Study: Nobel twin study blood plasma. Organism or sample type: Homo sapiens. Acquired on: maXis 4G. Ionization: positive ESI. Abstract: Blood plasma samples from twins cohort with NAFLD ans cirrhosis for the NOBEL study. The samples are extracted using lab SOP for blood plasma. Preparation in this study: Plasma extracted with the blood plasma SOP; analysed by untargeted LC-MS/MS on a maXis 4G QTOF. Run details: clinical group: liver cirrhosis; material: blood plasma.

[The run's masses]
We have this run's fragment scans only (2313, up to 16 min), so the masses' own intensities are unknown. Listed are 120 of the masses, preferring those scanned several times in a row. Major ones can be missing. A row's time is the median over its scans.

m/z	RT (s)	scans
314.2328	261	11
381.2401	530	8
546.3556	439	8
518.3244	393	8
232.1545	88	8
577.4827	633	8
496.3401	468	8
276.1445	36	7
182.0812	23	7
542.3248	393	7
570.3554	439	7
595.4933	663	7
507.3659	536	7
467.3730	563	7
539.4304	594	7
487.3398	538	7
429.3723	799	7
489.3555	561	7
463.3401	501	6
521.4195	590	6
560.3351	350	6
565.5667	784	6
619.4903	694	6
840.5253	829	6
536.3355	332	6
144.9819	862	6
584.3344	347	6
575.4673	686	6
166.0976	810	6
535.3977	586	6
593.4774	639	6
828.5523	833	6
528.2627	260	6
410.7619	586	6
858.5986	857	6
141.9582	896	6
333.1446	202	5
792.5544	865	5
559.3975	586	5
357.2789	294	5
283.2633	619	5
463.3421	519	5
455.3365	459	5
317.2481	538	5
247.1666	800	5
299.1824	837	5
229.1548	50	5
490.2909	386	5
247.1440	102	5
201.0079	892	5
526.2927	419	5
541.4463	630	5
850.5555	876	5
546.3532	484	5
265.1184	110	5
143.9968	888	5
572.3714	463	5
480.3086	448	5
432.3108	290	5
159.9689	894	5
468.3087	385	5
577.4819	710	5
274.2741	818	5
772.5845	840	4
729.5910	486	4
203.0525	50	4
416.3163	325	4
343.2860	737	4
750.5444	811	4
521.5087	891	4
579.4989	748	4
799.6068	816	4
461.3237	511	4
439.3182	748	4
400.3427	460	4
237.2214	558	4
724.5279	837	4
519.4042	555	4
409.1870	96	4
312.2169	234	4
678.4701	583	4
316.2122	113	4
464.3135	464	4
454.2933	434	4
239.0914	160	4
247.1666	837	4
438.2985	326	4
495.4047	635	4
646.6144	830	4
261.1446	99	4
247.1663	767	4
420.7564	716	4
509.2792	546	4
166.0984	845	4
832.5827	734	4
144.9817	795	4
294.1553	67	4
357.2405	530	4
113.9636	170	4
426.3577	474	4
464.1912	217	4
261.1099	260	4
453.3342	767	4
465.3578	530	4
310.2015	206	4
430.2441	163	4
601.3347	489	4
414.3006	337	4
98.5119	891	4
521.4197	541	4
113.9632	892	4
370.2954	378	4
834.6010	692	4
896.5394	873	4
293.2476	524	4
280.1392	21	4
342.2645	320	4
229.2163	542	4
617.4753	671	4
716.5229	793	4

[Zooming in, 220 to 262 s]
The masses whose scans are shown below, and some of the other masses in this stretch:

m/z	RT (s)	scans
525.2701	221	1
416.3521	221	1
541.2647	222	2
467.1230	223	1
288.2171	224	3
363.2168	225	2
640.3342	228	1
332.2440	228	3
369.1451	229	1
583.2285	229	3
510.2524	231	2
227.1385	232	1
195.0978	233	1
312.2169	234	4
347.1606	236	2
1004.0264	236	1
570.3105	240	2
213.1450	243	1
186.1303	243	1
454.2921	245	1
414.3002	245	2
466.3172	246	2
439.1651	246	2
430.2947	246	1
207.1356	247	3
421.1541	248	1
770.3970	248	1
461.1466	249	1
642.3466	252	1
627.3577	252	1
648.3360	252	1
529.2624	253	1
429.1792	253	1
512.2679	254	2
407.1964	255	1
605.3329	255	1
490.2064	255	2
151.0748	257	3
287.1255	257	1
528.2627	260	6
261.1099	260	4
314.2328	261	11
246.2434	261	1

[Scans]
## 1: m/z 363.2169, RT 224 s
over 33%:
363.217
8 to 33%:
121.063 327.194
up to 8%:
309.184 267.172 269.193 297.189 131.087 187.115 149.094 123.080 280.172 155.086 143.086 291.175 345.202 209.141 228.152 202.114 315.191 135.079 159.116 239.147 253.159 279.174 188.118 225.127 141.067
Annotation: Composition C21H31O5+; not identified further.

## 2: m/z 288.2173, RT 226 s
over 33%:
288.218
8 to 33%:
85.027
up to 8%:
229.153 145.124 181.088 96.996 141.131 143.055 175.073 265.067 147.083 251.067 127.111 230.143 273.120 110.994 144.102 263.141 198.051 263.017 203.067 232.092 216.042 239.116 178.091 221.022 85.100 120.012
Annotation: Composition C15H30NO4+; not identified further.

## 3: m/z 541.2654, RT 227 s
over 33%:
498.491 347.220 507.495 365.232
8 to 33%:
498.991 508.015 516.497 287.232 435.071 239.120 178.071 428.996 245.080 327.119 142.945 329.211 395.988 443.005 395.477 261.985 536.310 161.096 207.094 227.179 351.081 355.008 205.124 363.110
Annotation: Ion formula probably C27H41O11+. This scan alone may not settle the call. Much of the strong signal is not assigned to this ion.

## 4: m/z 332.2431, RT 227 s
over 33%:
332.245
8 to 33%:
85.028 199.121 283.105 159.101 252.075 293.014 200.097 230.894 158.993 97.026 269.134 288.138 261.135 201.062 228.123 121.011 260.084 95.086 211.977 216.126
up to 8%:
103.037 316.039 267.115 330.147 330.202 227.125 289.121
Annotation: By mass alone: 159.101 C8H15O3+, 85.028 C4H5O2+.

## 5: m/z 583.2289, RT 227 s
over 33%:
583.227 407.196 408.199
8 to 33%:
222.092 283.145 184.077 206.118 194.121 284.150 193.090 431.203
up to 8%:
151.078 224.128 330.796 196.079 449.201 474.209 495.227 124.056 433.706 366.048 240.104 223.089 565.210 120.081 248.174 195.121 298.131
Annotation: Likely COc1ccccc1OCCNCC(COc1cccc2[nH]c3ccccc3c12)OC1OC(C(=O)O)C(O)C(O)C1O or a close isomer (C30H34N2O10, [M+H]+).
Peak formulas, by exact mass:
  m/z 120.081 C8H10N+
  m/z 206.118 C12H16NO2+
  m/z 222.092 C15H12NO+
  m/z 224.128 C12H18NO3+
  m/z 284.150 C14H22NO5+
  m/z 298.131 C17H18N2O3+•
  m/z 366.048 C18H10N2O7+•
  m/z 407.196 C24H27N2O4+
  m/z 408.199 C21H30NO7+
  m/z 583.227 precursor
Candidates for C30H34N2O10 [M+H]+, with the chance of each:
  COc1ccccc1OCCNCC(COc1cccc2[nH]c3ccccc3c12)OC1OC(C(=O)O)C(O)C(O)C1O 0.43
  COc1ccccc1OCCN(CC(O)COc1cccc2[nH]c3ccccc3c12)C1OC(C(=O)O)C(O)C(O)C1O 0.05
  COc1ccccc1OCCNCC(O)COc1cccc2c1c1ccccc1n2C1OC(C(=O)O)C(O)C(O)C1O (in silico) 0.04
  not listed 0.48

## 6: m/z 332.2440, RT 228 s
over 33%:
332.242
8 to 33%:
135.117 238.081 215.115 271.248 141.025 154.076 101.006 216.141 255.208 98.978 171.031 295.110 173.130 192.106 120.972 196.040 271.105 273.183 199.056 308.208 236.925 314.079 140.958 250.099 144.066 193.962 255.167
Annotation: Ion formula probably C17H34NO5+. This scan alone may not settle the call. Much of the strong signal is not assigned to this ion.

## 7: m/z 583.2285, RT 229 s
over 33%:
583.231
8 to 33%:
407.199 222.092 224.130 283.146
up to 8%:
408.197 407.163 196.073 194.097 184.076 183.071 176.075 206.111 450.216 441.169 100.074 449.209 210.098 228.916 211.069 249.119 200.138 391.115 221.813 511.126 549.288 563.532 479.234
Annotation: Likely COc1ccccc1OCCNCC(COc1cccc2[nH]c3ccccc3c12)OC1OC(C(=O)O)C(O)C(O)C1O or a close isomer (C30H34N2O10, [M+H]+).

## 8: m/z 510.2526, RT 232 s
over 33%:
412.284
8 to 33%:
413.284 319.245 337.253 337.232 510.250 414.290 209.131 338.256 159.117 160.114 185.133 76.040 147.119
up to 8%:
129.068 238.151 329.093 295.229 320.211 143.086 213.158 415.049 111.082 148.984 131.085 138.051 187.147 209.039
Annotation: Ion formula probably C26H40NO7S+.
Peak formulas, by exact mass:
  m/z 76.040 C2H6NO2+
  m/z 131.085 C10H11+
  m/z 143.086 C11H11+
  m/z 159.117 C12H15+
  m/z 185.133 C14H17+
  m/z 187.147 C14H19+
  m/z 319.245 C21H35S+
  m/z 412.284 C26H38NO3+ (loss of H2O4S)
  m/z 510.250 precursor

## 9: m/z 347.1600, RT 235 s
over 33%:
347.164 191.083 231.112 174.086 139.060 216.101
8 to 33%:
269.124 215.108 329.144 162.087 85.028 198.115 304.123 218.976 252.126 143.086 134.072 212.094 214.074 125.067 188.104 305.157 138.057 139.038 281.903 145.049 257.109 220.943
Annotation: The ion at 174.086 would be the monomer if this is a proton-bound dimer. By mass alone: 143.086 C11H11+, 85.028 C4H5O2+.

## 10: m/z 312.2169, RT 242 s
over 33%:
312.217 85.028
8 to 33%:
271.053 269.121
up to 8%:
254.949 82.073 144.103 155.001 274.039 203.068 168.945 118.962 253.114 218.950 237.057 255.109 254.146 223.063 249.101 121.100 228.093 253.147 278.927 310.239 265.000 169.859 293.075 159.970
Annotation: Composition C17H30NO4+; not identified further.

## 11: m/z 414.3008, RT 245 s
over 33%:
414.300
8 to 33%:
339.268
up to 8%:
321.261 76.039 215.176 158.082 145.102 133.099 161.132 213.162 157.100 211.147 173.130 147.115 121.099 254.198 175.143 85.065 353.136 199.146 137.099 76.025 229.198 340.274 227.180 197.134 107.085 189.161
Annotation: Composition C26H40NO3+; not identified further.

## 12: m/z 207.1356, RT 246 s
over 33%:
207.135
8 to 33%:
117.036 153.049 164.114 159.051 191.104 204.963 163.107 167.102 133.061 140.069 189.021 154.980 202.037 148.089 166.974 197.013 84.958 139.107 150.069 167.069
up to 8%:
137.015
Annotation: Ion formula probably C11H20NaO2+. This ion alone may not settle the call. Much of the strong signal is not assigned to this ion.

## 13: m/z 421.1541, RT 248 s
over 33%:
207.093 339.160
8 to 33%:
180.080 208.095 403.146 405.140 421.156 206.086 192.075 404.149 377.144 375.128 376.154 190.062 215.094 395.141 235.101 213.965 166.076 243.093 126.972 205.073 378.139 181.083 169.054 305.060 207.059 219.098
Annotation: [M+H]+ of C22H21ClN6O; best candidate, uncertain: Losartan Carboxaldehyde, CCCCc1nc(Cl)c(C=O)n1Cc1ccc(-c2ccccc2-c2nn[nH]n2)cc1. Likely class: Azoles.
Peak formulas, by exact mass:
  m/z 180.080 C13H10N+
  m/z 192.075 C7H8N6O+•
  m/z 206.086 C13H15Cl+•
  m/z 207.093 C13H16Cl+
  m/z 215.094 C10H16ClN2O+
  m/z 219.098 C9H11N6O+
  m/z 243.093 C16H16Cl+
  m/z 305.060 C19H12ClNO+•
  m/z 339.160 C22H19N4+ (loss of H3ClN2O)
  m/z 404.149 C22H21ClN6+•
  m/z 421.156 precursor
Candidates for C22H21ClN6O [M+H]+, with the chance of each:
  Losartan Carboxaldehyde, CCCCc1nc(Cl)c(C=O)n1Cc1ccc(-c2ccccc2-c2nn[nH]n2)cc1 0.58
  not listed 0.42

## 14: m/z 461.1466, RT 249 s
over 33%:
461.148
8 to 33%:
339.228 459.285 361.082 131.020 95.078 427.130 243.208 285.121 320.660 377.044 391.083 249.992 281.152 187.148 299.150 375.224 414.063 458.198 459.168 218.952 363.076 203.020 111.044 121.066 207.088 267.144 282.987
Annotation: Ion formula probably C22H23ClN6NaO2+. This ion alone may not settle the call.

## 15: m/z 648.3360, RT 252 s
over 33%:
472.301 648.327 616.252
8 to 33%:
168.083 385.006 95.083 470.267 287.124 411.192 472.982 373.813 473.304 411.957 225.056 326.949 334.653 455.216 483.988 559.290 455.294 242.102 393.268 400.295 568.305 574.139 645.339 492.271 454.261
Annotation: Composition C32H51NNaO11+; not identified further. This ion alone may not settle the call.

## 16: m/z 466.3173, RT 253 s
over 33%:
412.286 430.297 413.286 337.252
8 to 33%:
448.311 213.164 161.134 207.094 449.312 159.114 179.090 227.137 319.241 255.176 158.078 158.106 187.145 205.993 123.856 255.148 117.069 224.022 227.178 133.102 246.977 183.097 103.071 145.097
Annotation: Composition C26H44NO6+; not identified further.

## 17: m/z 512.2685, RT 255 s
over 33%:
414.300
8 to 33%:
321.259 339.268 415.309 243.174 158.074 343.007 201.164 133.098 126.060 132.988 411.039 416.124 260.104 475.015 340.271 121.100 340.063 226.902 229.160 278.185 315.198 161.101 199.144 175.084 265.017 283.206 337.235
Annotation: Ion formula probably C26H42NO7S+. This scan alone may not settle the call.
Peak formulas, by exact mass:
  m/z 121.100 C9H13+
  m/z 201.164 C15H21+
  m/z 243.174 C17H23O+
  m/z 260.104 C15H16O4+•
  m/z 265.017 C12H9O5S+
  m/z 283.206 C20H27O+
  m/z 315.198 C17H31O3S+
  m/z 339.268 C24H35O+
  m/z 414.300 C26H40NO3+ (loss of H2O4S)
  m/z 415.309 C26H41NO3+•

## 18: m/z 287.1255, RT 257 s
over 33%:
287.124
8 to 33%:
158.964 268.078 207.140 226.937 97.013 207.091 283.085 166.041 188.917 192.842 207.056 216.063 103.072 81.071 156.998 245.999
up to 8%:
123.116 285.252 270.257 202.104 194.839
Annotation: Composition C15H20NaO4+; not identified further. This ion alone may not settle the call.

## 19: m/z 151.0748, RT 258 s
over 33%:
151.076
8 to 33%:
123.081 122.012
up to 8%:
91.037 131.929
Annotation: Ion formula probably C9H11O2+. This scan alone may not settle the call.
Peak formulas, by exact mass:
  m/z 123.081 C8H11O+ (loss of CO)
  m/z 151.076 precursor
Candidates for C9H10O2 [M+H]+, with the chance of each:
  2-methyltricyclo[3.2.1.02,7]octane-6,8-dione, CC12CCC3C(=O)C1C2C3=O 0.07
  spiro[4.4]non-1-ene-3,4-dione, O=C1C=CC2(CCCC2)C1=O 0.04
  CC1=CC(=O)C(C)=C(C)C1=O 0.04
  not listed 0.85

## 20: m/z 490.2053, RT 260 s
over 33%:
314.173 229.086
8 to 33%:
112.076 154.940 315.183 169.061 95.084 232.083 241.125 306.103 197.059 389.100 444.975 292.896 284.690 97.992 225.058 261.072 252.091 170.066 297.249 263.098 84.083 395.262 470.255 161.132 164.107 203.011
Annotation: Ion formula probably C25H32NO9+. This scan alone may not settle the call.
Peak formulas, by exact mass:
  m/z 112.076 C6H10NO+
  m/z 161.132 C12H17+
  m/z 164.107 C10H14NO+
  m/z 170.066 C4H12NO6+
  m/z 197.059 C13H9O2+
  m/z 229.086 C14H13O3+
  m/z 314.173 C19H24NO3+
  m/z 315.183 C19H25NO3+•

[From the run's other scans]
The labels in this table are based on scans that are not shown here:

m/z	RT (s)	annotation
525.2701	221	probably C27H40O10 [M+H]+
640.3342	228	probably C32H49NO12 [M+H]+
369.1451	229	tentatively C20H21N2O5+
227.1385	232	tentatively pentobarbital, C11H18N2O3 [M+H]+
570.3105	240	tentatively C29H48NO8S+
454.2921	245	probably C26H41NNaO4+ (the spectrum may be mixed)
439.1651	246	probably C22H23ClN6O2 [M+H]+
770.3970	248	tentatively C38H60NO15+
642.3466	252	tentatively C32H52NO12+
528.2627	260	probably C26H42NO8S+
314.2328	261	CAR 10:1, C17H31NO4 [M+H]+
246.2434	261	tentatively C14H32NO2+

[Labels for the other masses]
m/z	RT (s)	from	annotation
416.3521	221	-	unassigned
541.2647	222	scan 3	tentatively C27H41O11+ (the spectrum may be mixed)
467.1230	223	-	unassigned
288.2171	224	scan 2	probably C15H30NO4+
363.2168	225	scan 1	probably C21H31O5+
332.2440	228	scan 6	tentatively C17H34NO5+ (the spectrum may be mixed)
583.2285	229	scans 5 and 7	likely COc1ccccc1OCCNCC(COc1cccc2[nH]c3ccccc3c12)OC1OC(C(=O)O)C(O)C(O)C1O or an isomer, C30H34N2O10 [M+H]+
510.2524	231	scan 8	tentatively C26H40NO7S+
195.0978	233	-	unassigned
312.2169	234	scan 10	probably C17H30NO4+
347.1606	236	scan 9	unassigned
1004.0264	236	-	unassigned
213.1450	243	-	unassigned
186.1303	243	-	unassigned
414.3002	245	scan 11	probably C26H40NO3+
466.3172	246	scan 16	probably C26H44NO6+
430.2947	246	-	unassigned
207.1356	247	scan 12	tentatively C11H20NaO2+ (the spectrum may be mixed)
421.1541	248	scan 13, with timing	tentatively Losartan Carboxaldehyde, C22H21ClN6O [M+H]+, though it may just be [M+H-H2O]+ of the molecule that gives 439.1651 (C22H23ClN6O2)
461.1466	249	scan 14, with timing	probably [M+Na]+ of the molecule that gives 439.1651 (C22H23ClN6O2)
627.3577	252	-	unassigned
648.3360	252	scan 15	probably C32H51NNaO11+
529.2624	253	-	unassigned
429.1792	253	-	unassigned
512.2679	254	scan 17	tentatively C26H42NO7S+
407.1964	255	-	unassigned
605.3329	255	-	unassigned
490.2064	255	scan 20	tentatively C25H32NO9+
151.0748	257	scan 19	tentatively C9H11O2+
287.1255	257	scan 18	probably C15H20NaO4+
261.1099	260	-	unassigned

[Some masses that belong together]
- At 246 s, 2 masses probably come from one molecule, C22H23ClN6O2: 439.1651 [M+H]+ and 461.1466 [M+Na]+.